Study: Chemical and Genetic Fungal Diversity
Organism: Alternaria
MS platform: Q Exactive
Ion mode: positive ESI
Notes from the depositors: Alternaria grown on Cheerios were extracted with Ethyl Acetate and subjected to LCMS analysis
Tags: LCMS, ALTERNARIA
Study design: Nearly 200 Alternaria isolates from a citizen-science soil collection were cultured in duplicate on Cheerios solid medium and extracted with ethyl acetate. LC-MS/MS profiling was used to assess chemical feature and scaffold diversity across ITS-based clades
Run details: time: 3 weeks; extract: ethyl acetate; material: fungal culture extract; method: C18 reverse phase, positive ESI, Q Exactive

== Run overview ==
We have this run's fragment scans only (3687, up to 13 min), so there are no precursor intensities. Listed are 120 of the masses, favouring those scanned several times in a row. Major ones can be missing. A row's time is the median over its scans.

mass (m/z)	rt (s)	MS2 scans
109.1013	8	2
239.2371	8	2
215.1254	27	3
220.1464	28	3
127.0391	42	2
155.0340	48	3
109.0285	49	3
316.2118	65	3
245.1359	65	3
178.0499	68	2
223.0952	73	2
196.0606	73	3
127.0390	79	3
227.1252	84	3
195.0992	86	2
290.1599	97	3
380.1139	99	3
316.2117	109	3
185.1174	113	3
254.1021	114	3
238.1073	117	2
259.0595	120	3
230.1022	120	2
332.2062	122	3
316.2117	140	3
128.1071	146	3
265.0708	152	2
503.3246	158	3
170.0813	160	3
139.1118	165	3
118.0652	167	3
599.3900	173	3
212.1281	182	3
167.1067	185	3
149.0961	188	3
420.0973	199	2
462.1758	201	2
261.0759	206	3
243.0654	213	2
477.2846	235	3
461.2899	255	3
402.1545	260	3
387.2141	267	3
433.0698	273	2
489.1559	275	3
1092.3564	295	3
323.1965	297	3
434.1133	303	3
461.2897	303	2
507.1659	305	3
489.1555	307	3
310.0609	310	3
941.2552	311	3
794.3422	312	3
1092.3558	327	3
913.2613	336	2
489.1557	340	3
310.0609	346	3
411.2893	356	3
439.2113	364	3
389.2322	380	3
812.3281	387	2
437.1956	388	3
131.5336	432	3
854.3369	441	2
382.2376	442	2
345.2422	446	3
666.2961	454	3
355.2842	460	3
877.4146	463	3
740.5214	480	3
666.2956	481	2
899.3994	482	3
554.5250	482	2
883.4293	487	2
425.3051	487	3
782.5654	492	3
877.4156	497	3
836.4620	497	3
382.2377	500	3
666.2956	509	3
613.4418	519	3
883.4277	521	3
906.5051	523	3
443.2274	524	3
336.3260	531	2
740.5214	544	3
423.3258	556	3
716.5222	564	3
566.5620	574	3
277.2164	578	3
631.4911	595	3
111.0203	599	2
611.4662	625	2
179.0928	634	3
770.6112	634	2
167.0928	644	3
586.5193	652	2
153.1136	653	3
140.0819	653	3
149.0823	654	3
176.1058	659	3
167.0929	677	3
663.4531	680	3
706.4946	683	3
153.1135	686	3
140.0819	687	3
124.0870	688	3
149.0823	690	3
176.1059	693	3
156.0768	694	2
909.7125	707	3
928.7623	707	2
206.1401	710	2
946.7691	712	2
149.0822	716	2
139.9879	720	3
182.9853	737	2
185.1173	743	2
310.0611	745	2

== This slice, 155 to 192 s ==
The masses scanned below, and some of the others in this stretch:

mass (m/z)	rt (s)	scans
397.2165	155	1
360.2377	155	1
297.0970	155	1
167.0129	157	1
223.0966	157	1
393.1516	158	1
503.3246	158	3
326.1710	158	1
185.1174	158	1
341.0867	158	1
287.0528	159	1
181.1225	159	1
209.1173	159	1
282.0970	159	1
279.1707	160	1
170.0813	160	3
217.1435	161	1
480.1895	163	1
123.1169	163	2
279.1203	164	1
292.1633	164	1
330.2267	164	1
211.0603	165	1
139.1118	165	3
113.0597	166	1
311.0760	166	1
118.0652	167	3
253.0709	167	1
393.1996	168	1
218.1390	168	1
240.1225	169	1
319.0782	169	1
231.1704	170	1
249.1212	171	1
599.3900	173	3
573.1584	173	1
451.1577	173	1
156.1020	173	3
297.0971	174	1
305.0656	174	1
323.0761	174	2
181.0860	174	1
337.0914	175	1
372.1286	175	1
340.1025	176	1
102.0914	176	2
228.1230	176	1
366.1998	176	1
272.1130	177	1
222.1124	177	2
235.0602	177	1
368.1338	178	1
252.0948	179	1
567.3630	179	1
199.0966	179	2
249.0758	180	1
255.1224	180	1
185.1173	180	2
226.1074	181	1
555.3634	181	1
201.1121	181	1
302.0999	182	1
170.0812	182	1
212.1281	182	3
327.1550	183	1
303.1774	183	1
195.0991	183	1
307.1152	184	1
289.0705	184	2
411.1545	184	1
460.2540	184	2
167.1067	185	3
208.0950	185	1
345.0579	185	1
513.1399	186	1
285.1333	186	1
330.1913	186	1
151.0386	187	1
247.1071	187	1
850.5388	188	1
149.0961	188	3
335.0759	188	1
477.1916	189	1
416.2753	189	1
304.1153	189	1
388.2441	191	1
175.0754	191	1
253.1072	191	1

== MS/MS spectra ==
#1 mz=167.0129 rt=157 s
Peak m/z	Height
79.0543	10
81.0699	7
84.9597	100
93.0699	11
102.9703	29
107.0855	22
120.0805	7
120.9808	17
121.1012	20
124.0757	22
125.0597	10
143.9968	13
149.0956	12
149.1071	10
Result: Reads as calcium adduct ion (CaC5H7N2O2+). (p = 0.54)

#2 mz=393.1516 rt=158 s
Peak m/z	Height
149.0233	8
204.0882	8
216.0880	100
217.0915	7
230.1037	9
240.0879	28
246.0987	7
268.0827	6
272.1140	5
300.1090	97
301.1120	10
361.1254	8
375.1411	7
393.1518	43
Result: [M+H]+ of C16H20N6O6; best candidate, uncertain: COC(=O)NC(C(=O)OC)C(O)Cc1c(C)nc2n(C)c3nc[nH]c3c(=O)n12. (p = 0.67). Class: Carboxylic acids and derivatives.
Ranked candidates for C16H20N6O6 [M+H]+:
COC(=O)NC(C(=O)OC)C(O)Cc1c(C)nc2n(C)c3nc[nH]c3c(=O)n12 0.67
COC(=O)NC(CC(O)c1c(C)nc2n(C)c3nc[nH]c3c(=O)n12)C(=O)OC (in silico) 0.03
other 0.30
Fragment ions:
149.0233: C8H5O3+
204.0882: C9H10N5O+
216.0880: C10H10N5O+
230.1037: C11H12N5O+
240.0879: C12H10N5O+
246.0987: C11H12N5O2+
268.0827: C13H10N5O2+
272.1140: C13H14N5O2+
300.1090: C14H14N5O3+ loss of C2H7NO3
361.1254: C15H17N6O5+ loss of CH4O
375.1411: C16H19N6O5+ loss of H2O
393.1518: C16H21N6O6+ (precursor)

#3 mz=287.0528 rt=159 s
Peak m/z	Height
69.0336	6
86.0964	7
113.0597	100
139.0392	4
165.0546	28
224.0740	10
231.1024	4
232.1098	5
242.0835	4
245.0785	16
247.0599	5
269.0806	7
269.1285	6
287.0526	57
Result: Tentative composition C13H12NaO6+. This ion alone may not settle the call. (p = 0.71).
Fragment ions:
69.0336: C4H5O+
113.0597: C6H9O2+
139.0392: C7H7O3+
165.0546: C9H9O3+
247.0599: C13H11O5+ loss of HNaO
287.0526: C13H12NaO6+ (precursor)

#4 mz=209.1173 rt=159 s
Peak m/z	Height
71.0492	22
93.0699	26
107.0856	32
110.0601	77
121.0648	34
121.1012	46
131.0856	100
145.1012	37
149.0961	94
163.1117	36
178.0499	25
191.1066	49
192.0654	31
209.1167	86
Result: [M+H-H2O]+ of C12H18O4; a weak lead is 12-hydroxyjasmonic acid, O=C(O)CC1CCC(=O)C1CC=CCCO or something close to it. (p = 0.61).
Ranked candidates for C12H18O4 [M+H-H2O]+:
12-hydroxyjasmonic acid, O=C(O)CC1CCC(=O)C1CC=CCCO 0.22
4'-hydroxyjasmonic acid, CC(O)C=CCC1C(=O)CCC1CC(=O)O 0.06
other 0.72
Fragment ions:
71.0492: C4H7O+
93.0699: C7H9+
107.0856: C8H11+
121.0648: C8H9O+ loss of C4H8O2
121.1012: C9H13+ loss of C3H4O3
131.0856: C10H11+ loss of C2H6O3
145.1012: C11H13+ loss of CH2O2 + H2O
149.0961: C10H13O+ loss of C2H4O2
163.1117: C11H15O+ loss of CH2O2
191.1066: C12H15O2+ loss of H2O
209.1167: C12H17O3+ (precursor)

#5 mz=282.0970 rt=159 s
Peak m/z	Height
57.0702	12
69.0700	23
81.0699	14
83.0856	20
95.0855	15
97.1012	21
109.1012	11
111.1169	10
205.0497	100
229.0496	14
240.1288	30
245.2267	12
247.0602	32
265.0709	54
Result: C13H16NO6+; most likely C13H12O6 as [M+NH4]+. No structure assigned. (p = 0.90).
Fragment ions:
57.0702: C4H9+
69.0700: C5H9+
81.0699: C6H9+
83.0856: C6H11+
95.0855: C7H11+
97.1012: C7H13+
109.1012: C8H13+
205.0497: C11H9O4+ loss of C2H7NO2
229.0496: C13H9O4+ loss of 2 H2O + NH3
247.0602: C13H11O5+ loss of H2O + NH3
265.0709: C13H13O6+ loss of NH3

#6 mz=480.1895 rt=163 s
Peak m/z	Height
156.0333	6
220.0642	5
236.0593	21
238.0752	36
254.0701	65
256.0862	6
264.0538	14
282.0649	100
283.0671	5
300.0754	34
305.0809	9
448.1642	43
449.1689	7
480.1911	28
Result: Reads as calcium adduct ion (CaC14H38N3O10S+). (p = 0.52)

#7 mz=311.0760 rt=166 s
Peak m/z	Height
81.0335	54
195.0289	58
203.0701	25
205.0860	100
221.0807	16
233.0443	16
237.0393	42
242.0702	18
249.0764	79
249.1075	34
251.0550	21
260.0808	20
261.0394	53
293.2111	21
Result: C14H15O8+; most likely C14H14O8 as [M+H]+. No structure assigned. (p = 0.94).
Fragment ions:
81.0335: C5H5O+
195.0289: C9H7O5+
203.0701: C12H11O3+
205.0860: C12H13O3+
221.0807: C12H13O4+ loss of C2H2O4
233.0443: C12H9O5+ loss of C2H6O3
237.0393: C11H9O6+ loss of C3H6O2
249.0764: C13H13O5+ loss of CH2O3
251.0550: C12H11O6+ loss of C2H4O2
261.0394: C13H9O6+

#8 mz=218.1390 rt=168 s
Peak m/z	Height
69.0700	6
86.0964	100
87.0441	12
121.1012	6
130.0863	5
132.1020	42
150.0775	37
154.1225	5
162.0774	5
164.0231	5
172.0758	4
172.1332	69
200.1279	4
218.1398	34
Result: Level 3: related to the [M+H]+ ion of 3-hydroxybutyroyl 2-aminopentanoic acid, CCCC(NC(=O)CC(C)O)C(=O)O, with +CH2 (+14.0157 Da). So [M+H]+ of C10H19NO4. Most simply one more CH2 (methylated form or homolog), position undetermined. Treat the relationship as a lead only.
Fragment ions:
86.0964: C5H12N+
87.0441: C4H7O2+
130.0863: C6H12NO2+ loss of C4H8O2
132.1020: C6H14NO2+ loss of C4H6O2
154.1225: C9H16NO+ loss of CH2O2 + H2O
172.1332: C9H18NO2+ loss of CH2O2
200.1279: C10H18NO3+ loss of H2O
218.1398: C10H20NO4+ (precursor)

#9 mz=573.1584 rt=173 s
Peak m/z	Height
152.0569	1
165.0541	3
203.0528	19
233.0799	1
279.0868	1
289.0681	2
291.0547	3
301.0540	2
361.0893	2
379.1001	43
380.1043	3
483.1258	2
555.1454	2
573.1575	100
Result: C26H30NaO13+; most likely C26H30O13 as [M+Na]+. No structure assigned. (p = 0.93).
Ranked candidates for C26H30O13 [M+Na]+:
C=C1C(O)CC2C(C(=O)O)=COC(OC3OC(CO)C(O)C(O)C3OC(=O)C=Cc3ccc(O)c(OC)c3)C12 0.04
COc1cc(C2C(C(=O)O)C(C(=O)OCC3OC(O)C(O)C(O)C3O)C2c2ccc(O)c(OC)c2)ccc1O (in silico) 0.04
C=C1C(O)CC2C(C(=O)O)=COC(OC3OC(COC(=O)C=Cc4ccc(O)c(OC)c4)C(O)C(O)C3O)C12 0.04
other 0.88
Fragment ions:
165.0541: C9H9O3+
203.0528: C6H12NaO6+
289.0681: C13H14NaO6+
301.0540: C10H14NaO9+
379.1001: C16H20NaO9+
483.1258: C23H24NaO10+ loss of C3H6O3
573.1575: C26H30NaO13+ (precursor)

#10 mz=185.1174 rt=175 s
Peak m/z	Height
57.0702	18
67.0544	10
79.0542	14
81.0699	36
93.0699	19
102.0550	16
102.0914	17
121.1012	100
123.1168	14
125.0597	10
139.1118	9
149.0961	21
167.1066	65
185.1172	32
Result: C10H17O3+; most likely C10H16O3 as [M+H]+. No structure assigned. (p = 0.93).
Fragment ions:
57.0702: C4H9+
67.0544: C5H7+
79.0542: C6H7+
81.0699: C6H9+
93.0699: C7H9+ loss of C3H8O3
121.1012: C9H13+ loss of CH2O2 + H2O
123.1168: C9H15+ loss of CH2O3
125.0597: C7H9O2+ loss of C3H8O
139.1118: C9H15O+ loss of CH2O2
149.0961: C10H13O+ loss of 2 H2O
167.1066: C10H15O2+ loss of H2O
185.1172: C10H17O3+ (precursor)

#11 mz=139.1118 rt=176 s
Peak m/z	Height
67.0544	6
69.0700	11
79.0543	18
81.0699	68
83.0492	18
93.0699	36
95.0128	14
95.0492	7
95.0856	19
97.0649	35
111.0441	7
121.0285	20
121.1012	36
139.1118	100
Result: The ion is C9H15O+. (p = 1.00).
Fragment ions:
67.0544: C5H7+ loss of C4H8O
69.0700: C5H9+ loss of C4H6O
79.0543: C6H7+ loss of C3H8O
81.0699: C6H9+ loss of C3H6O
83.0492: C5H7O+ loss of C4H8
93.0699: C7H9+ loss of C2H6O
95.0492: C6H7O+ loss of C3H8
95.0856: C7H11+ loss of C2H4O
97.0649: C6H9O+ loss of C3H6
121.1012: C9H13+ loss of H2O
139.1118: C9H15O+ (precursor)

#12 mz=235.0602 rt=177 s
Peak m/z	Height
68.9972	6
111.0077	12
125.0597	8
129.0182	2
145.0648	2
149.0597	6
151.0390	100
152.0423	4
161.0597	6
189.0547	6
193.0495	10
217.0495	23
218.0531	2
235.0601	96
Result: C12H11O5+; most likely C12H10O5 as [M+H]+. No structure assigned. (p = 0.86).
Ranked candidates for C12H10O5 [M+H]+:
6-(2,4-dihydroxy-6-methylphenyl)-4-hydroxypyran-2-one, Cc1cc(O)cc(O)c1-c1cc(O)cc(=O)o1 0.37
3-acetyl-4,7-dihydroxy-5-methylchromen-2-one, CC(=O)c1c(O)c2c(C)cc(O)cc2oc1=O 0.12
6-[(3,5-dihydroxyphenyl)methyl]-4-hydroxypyran-2-one, O=c1cc(O)cc(Cc2cc(O)cc(O)c2)o1 0.03
other 0.48
Fragment ions:
68.9972: C3HO2+
111.0077: C5H3O3+
149.0597: C9H9O2+ loss of C3H2O3
151.0390: C8H7O3+ loss of C4H4O2
161.0597: C10H9O2+ loss of C2H2O3
189.0547: C11H9O3+ loss of CH2O2
193.0495: C10H9O4+ loss of C2H2O
217.0495: C12H9O4+ loss of H2O
235.0601: C12H11O5+ (precursor)

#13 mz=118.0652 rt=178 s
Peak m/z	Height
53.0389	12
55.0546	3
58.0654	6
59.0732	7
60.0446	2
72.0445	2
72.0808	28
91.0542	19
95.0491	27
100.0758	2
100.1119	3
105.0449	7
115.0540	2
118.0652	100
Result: Tentative composition C8H8N+.

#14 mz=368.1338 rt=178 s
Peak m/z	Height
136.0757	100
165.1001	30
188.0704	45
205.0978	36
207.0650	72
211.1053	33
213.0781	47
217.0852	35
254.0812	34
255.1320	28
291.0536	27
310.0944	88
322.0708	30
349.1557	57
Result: Tentative composition C17H22NO8+.

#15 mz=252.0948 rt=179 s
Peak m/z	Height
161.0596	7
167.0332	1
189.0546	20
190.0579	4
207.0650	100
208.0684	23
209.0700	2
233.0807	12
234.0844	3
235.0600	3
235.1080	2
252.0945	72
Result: Likely Citrinin, CC1=C2C(=COC(C)C2C)C(=O)C(C(=O)O)=C1O (C13H14O5, [M+H]+). What was isolated is the M+1 isotope of that ion. (p = 0.76)

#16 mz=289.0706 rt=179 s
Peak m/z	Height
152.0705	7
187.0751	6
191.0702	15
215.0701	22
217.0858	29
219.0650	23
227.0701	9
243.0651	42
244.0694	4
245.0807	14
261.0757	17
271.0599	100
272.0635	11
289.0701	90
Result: C15H13O6+; most likely C15H12O6 as [M+H]+. No structure assigned. (p = 0.98).
Fragment ions:
187.0751: C12H11O2+
191.0702: C11H11O3+ loss of C4H2O3
215.0701: C13H11O3+ loss of C2H2O3
217.0858: C13H13O3+ loss of C2O3
219.0650: C12H11O4+ loss of C3H2O2
227.0701: C14H11O3+ loss of CH2O3
243.0651: C14H11O4+ loss of CH2O2
245.0807: C14H13O4+ loss of CO2
261.0757: C14H13O5+ loss of CO
271.0599: C15H11O5+ loss of H2O
289.0701: C15H13O6+ (precursor)

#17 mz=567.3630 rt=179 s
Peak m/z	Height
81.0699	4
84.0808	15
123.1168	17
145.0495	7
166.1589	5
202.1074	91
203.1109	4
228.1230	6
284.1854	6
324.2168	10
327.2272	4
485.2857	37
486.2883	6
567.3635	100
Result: C30H51N2O8+; most likely C30H50N2O8 as [M+H]+. No structure assigned. (p = 0.89).
Fragment ions:
81.0699: C6H9+
84.0808: C5H10N+
123.1168: C9H15+
145.0495: C6H9O4+
166.1589: C11H20N+
202.1074: C9H16NO4+
228.1230: C11H18NO4+
284.1854: C15H26NO4+
324.2168: C18H30NO4+
485.2857: C24H41N2O8+ loss of C6H10
567.3635: C30H51N2O8+ (precursor)

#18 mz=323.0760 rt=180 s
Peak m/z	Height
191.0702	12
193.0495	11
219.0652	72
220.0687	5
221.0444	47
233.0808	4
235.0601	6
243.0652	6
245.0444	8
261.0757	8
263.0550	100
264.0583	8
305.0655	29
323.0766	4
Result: The ion is C15H15O8+. (p = 1.00).
Fragment ions:
191.0702: C11H11O3+
193.0495: C10H9O4+
219.0652: C12H11O4+
221.0444: C11H9O5+
235.0601: C12H11O5+ loss of C3H4O3
243.0652: C14H11O4+ loss of CH4O4
245.0444: C13H9O5+ loss of C2H6O3
261.0757: C14H13O5+ loss of CH2O3
263.0550: C13H11O6+ loss of C2H4O2
305.0655: C15H13O7+ loss of H2O
323.0766: C15H15O8+ (precursor)

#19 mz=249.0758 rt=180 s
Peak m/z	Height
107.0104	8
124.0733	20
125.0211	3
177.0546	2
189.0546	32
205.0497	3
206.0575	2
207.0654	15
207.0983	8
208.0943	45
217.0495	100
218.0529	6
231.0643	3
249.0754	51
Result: C13H13O5+; most likely C13H12O5 as [M+H]+. No structure assigned. (p = 0.73).
Fragment ions:
189.0546: C11H9O3+ loss of C2H4O2
207.0654: C11H11O4+ loss of C2H2O
217.0495: C12H9O4+ loss of CH4O
249.0754: C13H13O5+ (precursor)

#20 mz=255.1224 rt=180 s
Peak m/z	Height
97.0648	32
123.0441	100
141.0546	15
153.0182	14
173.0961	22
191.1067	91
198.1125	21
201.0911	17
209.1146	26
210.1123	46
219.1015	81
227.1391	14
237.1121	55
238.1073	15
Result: Mass differences fit H2O to 237.1121, 2 H2O to 219.1015, 3 H2O to 201.0911, CH2O2 + H2O to 191.1067. Candidate ion formulas, none certain: C13H19O5+ 0.90. The first would be C13H18O5 as [M+H]+. If C13H19O5+: fragment formulas: 237.1121 C13H17O4+, 219.1015 C13H15O3+, 201.0911 C13H13O2+, 191.1067 C12H15O2+, 173.0961 C12H13O+, 153.0182 C7H5O4+, 141.0546 C7H9O3+, 123.0441 C7H7O2+, 97.0648 C6H9O+.

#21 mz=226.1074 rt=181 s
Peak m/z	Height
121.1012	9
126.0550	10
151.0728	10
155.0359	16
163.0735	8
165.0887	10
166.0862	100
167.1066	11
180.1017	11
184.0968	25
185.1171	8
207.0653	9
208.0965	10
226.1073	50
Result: C11H16NO4+; most likely C11H15NO4 as [M+H]+. No structure assigned. (p = 0.82).
Fragment ions:
121.1012: C9H13+
126.0550: C6H8NO2+
166.0862: C9H12NO2+ loss of C2H4O2
167.1066: C10H15O2+ loss of CHNO2
180.1017: C10H14NO2+ loss of CH2O2
184.0968: C9H14NO3+ loss of C2H2O
208.0965: C11H14NO3+ loss of H2O
226.1073: C11H16NO4+ (precursor)

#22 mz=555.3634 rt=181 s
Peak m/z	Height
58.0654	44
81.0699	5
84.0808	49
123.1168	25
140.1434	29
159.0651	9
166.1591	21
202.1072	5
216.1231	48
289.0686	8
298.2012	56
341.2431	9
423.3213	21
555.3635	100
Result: C29H51N2O8+; most likely C29H50N2O8 as [M+H]+. No structure assigned. (p = 0.90).
Fragment ions:
58.0654: C3H8N+
81.0699: C6H9+
84.0808: C5H10N+
123.1168: C9H15+
140.1434: C9H18N+
159.0651: C7H11O4+
166.1591: C11H20N+
202.1072: C9H16NO4+
216.1231: C10H18NO4+
298.2012: C16H28NO4+
341.2431: C18H33N2O4+
423.3213: C24H43N2O4+
555.3635: C29H51N2O8+ (precursor)

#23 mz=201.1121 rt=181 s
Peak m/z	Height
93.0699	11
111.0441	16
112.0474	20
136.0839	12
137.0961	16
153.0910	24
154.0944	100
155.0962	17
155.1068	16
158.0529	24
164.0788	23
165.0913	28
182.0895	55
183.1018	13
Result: The ion is C10H17O4+. This scan alone may not settle the call. Some main peaks are unassigned, so the spectrum may be mixed.

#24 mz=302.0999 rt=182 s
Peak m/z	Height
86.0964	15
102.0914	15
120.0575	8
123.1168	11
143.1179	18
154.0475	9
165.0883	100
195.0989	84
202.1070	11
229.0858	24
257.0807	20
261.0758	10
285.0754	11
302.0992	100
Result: Tentative composition C14H17NNaO5+. (p = 0.83).
Ranked candidates for C14H17NO5 [M+Na]+:
4-[2-(3,4-dimethoxyphenyl)ethylamino]-4-oxobut-2-enoic acid, COc1ccc(CCNC(=O)C=CC(=O)O)cc1OC 0.31
other 0.69
Fragment ions:
86.0964: C5H12N+
102.0914: C5H12NO+
123.1168: C9H15+
154.0475: C5H9NNaO3+
165.0883: C8H14NaO2+
229.0858: C14H13O3+
261.0758: C14H13O5+
302.0992: C14H17NNaO5+ (precursor)

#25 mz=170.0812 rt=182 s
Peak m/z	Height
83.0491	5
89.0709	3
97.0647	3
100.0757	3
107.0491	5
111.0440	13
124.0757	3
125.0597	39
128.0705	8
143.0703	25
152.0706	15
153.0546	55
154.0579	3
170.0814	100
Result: The ion is C8H12NO3+. (p = 0.97).
Fragment ions:
83.0491: C5H7O+ loss of C3H5NO2
97.0647: C6H9O+ loss of C2H3NO2
100.0757: C5H10NO+ loss of C3H2O2
107.0491: C7H7O+ loss of CH5NO2
111.0440: C6H7O2+ loss of C2H5NO
124.0757: C7H10NO+ loss of CH2O2
125.0597: C7H9O2+ loss of CH3NO
128.0705: C6H10NO2+ loss of C2H2O
143.0703: C7H11O3+ loss of HCN
152.0706: C8H10NO2+ loss of H2O
153.0546: C8H9O3+ loss of NH3
170.0814: C8H12NO3+ (precursor)

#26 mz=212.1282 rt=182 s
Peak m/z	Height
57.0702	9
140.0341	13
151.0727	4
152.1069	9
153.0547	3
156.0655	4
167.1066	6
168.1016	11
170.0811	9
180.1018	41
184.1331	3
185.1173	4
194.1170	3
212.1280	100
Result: The ion is C11H18NO3+. (p = 0.99).
Fragment ions:
57.0702: C4H9+
140.0341: C6H6NO3+ loss of C5H12
152.1069: C9H14NO+ loss of C2H4O2
153.0547: C8H9O3+ loss of C3H9N
156.0655: C7H10NO3+ loss of C4H8
167.1066: C10H15O2+ loss of CH3NO
168.1016: C9H14NO2+ loss of C2H4O
170.0811: C8H12NO3+ loss of C3H6
180.1018: C10H14NO2+ loss of CH4O
184.1331: C10H18NO2+ loss of CO
185.1173: C10H17O3+ loss of HCN
194.1170: C11H16NO2+ loss of H2O
212.1280: C11H18NO3+ (precursor)

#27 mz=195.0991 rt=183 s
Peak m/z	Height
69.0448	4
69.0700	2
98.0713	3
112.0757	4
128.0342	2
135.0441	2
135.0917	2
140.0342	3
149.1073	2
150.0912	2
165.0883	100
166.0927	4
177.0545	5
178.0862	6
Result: Tentative composition C7H11N6O+. May be an in-source fragment. (p = 0.89).
Fragment ions:
69.0448: C3H5N2+
165.0883: C6H9N6+ loss of CH2O

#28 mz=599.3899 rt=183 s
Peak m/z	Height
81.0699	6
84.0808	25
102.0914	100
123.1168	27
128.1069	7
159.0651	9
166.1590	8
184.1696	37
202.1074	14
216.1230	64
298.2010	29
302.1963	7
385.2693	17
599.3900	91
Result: Candidate ion formulas, none certain: C31H55N2O9+ 0.74. If C31H55N2O9+: assigned ions: 385.2693 C20H37N2O5+, 302.1963 C15H28NO5+, 298.2010 C16H28NO4+, 216.1230 C10H18NO4+, 202.1074 C9H16NO4+, 184.1696 C11H22NO+, 166.1590 C11H20N+, 159.0651 C7H11O4+, 128.1069 C7H14NO+, 123.1168 C9H15+, 102.0914 C5H12NO+, 84.0808 C5H10N+, 81.0699 C6H9+.

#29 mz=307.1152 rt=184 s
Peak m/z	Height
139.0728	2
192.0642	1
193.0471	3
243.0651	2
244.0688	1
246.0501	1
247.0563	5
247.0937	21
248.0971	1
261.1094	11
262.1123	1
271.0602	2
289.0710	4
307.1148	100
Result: C14H20NaO6+; most likely C14H20O6 as [M+Na]+. No structure assigned. (p = 0.88).
Fragment ions:
139.0728: C6H12NaO2+
193.0471: C8H10NaO4+
247.0937: C12H16NaO4+ loss of C2H4O2
261.1094: C13H18NaO4+ loss of CH2O2
307.1148: C14H20NaO6+ (precursor)

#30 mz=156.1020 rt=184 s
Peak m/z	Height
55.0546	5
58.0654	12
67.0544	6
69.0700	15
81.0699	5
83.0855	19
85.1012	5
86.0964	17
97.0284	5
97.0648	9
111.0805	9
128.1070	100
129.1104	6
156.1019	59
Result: C8H13NO2, [M+H]+: Bemegride or an isomer (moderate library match). CC1(CC)CC(=O)NC(=O)C1. Belongs to Piperidines.
Fragment ions:
55.0546: C4H7+
67.0544: C5H7+ loss of C3H7NO2
69.0700: C5H9+ loss of C3H5NO2
83.0855: C6H11+ loss of C2H3NO2
85.1012: C6H13+ loss of C2HNO2
86.0964: C5H12N+ loss of C3H2O2
97.0648: C6H9O+ loss of C2H5NO
111.0805: C7H11O+ loss of CH3NO
128.1070: C7H14NO+ loss of CO
156.1019: C8H14NO2+ (precursor)

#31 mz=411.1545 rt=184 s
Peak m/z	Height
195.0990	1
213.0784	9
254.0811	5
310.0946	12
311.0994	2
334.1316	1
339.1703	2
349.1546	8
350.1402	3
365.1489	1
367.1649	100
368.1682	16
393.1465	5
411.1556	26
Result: C22H23N2O6+; most likely C22H22N2O6 as [M+H]+. No structure assigned. (p = 0.76).
Fragment ions:
254.0811: C15H12NO3+
310.0946: C17H14N2O4+•
349.1546: C21H21N2O3+ loss of CH2O3
367.1649: C21H23N2O4+ loss of CO2
411.1556: C22H23N2O6+ (precursor)

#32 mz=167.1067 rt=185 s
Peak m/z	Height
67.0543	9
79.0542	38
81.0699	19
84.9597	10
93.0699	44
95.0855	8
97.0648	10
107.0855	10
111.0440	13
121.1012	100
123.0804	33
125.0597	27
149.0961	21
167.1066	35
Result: Comes out with scan 10, and the two masses fit one molecule, C10H16O3, as [M+H]+ there and [M+H-H2O]+ here. So this ion is probably C10H15O2+.
Fragment ions:
67.0543: C5H7+
79.0542: C6H7+ loss of C4H8O2
81.0699: C6H9+ loss of C4H6O2
93.0699: C7H9+ loss of C3H6O2
95.0855: C7H11+ loss of C3H4O2
97.0648: C6H9O+ loss of C4H6O
107.0855: C8H11+ loss of C2H4O2
111.0440: C6H7O2+ loss of C4H8
121.1012: C9H13+ loss of CH2O2
123.0804: C8H11O+ loss of C2H4O
125.0597: C7H9O2+ loss of C3H6
149.0961: C10H13O+ loss of H2O
167.1066: C10H15O2+ (precursor)

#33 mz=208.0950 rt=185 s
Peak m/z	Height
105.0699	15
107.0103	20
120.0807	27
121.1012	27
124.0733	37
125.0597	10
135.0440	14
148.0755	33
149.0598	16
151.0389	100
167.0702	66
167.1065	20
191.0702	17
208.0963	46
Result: Tentative composition C9H15NNaO3+. This spectrum alone may not be enough to confirm it. (p = 0.59).
Fragment ions:
105.0699: C8H9+
107.0103: C4H4NaO2+
120.0807: C8H10N+
121.1012: C9H13+ loss of H2NNaO3
124.0733: C5H11NNaO+ loss of C4H4O2
125.0597: C7H9O2+ loss of C2H6NNaO
135.0440: C8H7O2+
148.0755: C9H10NO+
149.0598: C9H9O2+
167.0702: C9H11O3+
208.0963: C9H15NNaO3+ (precursor)

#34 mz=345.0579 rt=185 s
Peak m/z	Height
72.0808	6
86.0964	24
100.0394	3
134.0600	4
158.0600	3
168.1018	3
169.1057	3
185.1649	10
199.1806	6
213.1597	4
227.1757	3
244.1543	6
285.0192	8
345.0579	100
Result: Small ions: 100.0394 C4H6NO2+, 86.0964 C5H12N+, 72.0808 C4H10N+. Commonly read as 86.0964 (leucine or isoleucine immonium), though other structures fit.

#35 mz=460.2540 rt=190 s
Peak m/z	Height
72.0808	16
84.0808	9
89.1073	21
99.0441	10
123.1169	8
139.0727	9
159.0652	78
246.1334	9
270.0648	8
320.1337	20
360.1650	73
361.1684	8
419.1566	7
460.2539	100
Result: C22H38NO9+; most likely C22H37NO9 as [M+H]+. No structure assigned. (p = 0.77).
Ranked candidates for C22H37NO9 [M+H]+:
COC(=O)CCC(=O)OCCOC(=O)CCC(=O)OCCN1C(C)(C)CC(O)CC1(C)C (in silico) 0.18
other 0.82
Fragment ions:
72.0808: C4H10N+
84.0808: C5H10N+
99.0441: C5H7O2+
123.1169: C9H15+
159.0652: C7H11O4+
246.1334: C11H20NO5+
320.1337: C13H22NO8+
360.1650: C16H26NO8+
460.2539: C22H38NO9+ (precursor)

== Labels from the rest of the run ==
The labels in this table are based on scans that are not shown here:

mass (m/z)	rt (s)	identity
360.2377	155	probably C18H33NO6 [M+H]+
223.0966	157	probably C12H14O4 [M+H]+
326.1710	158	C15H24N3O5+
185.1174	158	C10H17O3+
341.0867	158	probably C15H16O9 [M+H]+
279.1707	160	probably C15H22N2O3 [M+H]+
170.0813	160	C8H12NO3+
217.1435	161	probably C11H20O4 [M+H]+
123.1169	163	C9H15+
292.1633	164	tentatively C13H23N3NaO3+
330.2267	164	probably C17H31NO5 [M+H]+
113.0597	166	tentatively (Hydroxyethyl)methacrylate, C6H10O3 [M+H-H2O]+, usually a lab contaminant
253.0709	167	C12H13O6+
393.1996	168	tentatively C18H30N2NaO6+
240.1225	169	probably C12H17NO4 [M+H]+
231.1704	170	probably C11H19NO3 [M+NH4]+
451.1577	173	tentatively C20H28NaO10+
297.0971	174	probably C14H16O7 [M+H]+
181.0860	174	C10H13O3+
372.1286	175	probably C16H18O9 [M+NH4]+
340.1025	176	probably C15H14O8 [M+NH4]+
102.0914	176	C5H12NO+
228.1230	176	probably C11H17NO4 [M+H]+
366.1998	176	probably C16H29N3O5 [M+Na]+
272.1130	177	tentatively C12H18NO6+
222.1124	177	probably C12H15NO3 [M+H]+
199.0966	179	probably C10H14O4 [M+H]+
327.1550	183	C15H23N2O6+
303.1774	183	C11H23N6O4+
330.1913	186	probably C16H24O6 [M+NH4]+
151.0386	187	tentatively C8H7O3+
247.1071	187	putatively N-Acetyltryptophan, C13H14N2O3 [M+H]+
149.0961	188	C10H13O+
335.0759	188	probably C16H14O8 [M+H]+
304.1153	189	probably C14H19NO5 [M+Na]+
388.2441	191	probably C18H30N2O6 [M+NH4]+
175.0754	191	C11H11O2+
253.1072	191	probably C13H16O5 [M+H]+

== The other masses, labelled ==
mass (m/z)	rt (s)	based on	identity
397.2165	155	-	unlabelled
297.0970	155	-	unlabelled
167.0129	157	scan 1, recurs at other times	probably a calcium adduct ion (perhaps background, or a peak's tail)
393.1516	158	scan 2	tentatively COC(=O)NC(C(=O)OC)C(O)Cc1c(C)nc2n(C)c3nc[nH]c3c(=O)n12, C16H20N6O6 [M+H]+
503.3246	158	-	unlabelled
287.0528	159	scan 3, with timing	probably [M+Na]+ of the molecule that gives 282.0970 (C13H12O6)
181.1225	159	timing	probably [M+H-2H2O]+ of the molecule that gives 217.1435 (C11H20O4)
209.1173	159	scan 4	tentatively 12-hydroxyjasmonic acid or an isomer, C12H18O4 [M+H-H2O]+
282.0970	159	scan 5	probably C13H12O6 [M+NH4]+
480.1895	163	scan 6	probably a calcium adduct ion
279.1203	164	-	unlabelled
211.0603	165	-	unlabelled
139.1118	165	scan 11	C9H15O+
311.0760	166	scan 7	probably C14H14O8 [M+H]+
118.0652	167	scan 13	tentatively C8H8N+
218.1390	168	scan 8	probably C10H19NO4 [M+H]+
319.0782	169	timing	probably [M+Na]+ of the molecule that gives 297.0971 (C14H16O7)
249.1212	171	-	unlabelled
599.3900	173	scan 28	unlabelled
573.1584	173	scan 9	probably C26H30O13 [M+Na]+
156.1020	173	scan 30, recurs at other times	tentatively Bemegride or an isomer, C8H13NO2 [M+H]+ (perhaps background, or a peak's tail)
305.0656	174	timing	probably [M+H-H2O]+ of the molecule that gives 340.1025 (C15H14O8)
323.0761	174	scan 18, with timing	probably [M+H]+ of the molecule that gives 340.1025 (C15H14O8)
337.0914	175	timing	probably [M+H-H2O]+ of the molecule that gives 372.1286 (C16H18O9)
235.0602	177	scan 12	probably C12H10O5 [M+H]+
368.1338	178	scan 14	tentatively C17H22NO8+
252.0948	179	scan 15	perhaps an isotope peak of C13H15O5+
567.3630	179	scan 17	probably C30H50N2O8 [M+H]+
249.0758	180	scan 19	probably C13H12O5 [M+H]+
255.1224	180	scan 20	unlabelled
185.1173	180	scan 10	probably C10H16O3 [M+H]+
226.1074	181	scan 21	probably C11H15NO4 [M+H]+
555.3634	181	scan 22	probably C29H50N2O8 [M+H]+
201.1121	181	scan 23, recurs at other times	probably C10H17O4+ (the spectrum may be mixed) (perhaps background, or a peak's tail)
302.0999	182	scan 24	tentatively C14H17NNaO5+
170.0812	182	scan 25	C8H12NO3+
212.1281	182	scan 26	C11H18NO3+
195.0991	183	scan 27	tentatively C7H11N6O+
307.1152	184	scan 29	probably C14H20O6 [M+Na]+
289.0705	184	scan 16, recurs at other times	probably C15H12O6 [M+H]+ (perhaps background, or a peak's tail)
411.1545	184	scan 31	probably C22H22N2O6 [M+H]+
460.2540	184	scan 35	probably C22H37NO9 [M+H]+
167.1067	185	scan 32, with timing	probably [M+H-H2O]+ of the molecule that gives 185.1173 (C10H16O3)
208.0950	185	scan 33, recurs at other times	tentatively C9H15NNaO3+ (perhaps background, or a peak's tail)
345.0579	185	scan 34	unlabelled
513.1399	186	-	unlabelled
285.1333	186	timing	probably [M+H]+ of the molecule that gives 307.1152 (C14H20O6)
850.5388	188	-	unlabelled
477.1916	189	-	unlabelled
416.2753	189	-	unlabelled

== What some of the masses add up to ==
- At 159 s, 2 masses probably come from one molecule, C13H12O6: 282.0970 [M+NH4]+ and 287.0528 [M+Na]+.
- At 161 s, 2 masses probably come from one molecule, C11H20O4: 217.1435 [M+H]+ and 181.1225 [M+H-2H2O]+.
- At 174 s, 2 masses probably come from one molecule, C14H16O7: 297.0971 [M+H]+ and 319.0782 [M+Na]+.
- At 175 s, 2 masses probably come from one molecule, C16H18O9: 372.1286 [M+NH4]+ and 337.0914 [M+H-H2O]+.
- At 176 s, 3 masses probably come from one molecule, C15H14O8: 340.1025 [M+NH4]+, 323.0761 [M+H]+ and 305.0656 [M+H-H2O]+.
- At 180 s, 2 masses probably come from one molecule, C10H16O3: 185.1173 [M+H]+ and 167.1067 [M+H-H2O]+.
- At 184 s, 2 masses probably come from one molecule, C14H20O6: 307.1152 [M+Na]+ and 285.1333 [M+H]+.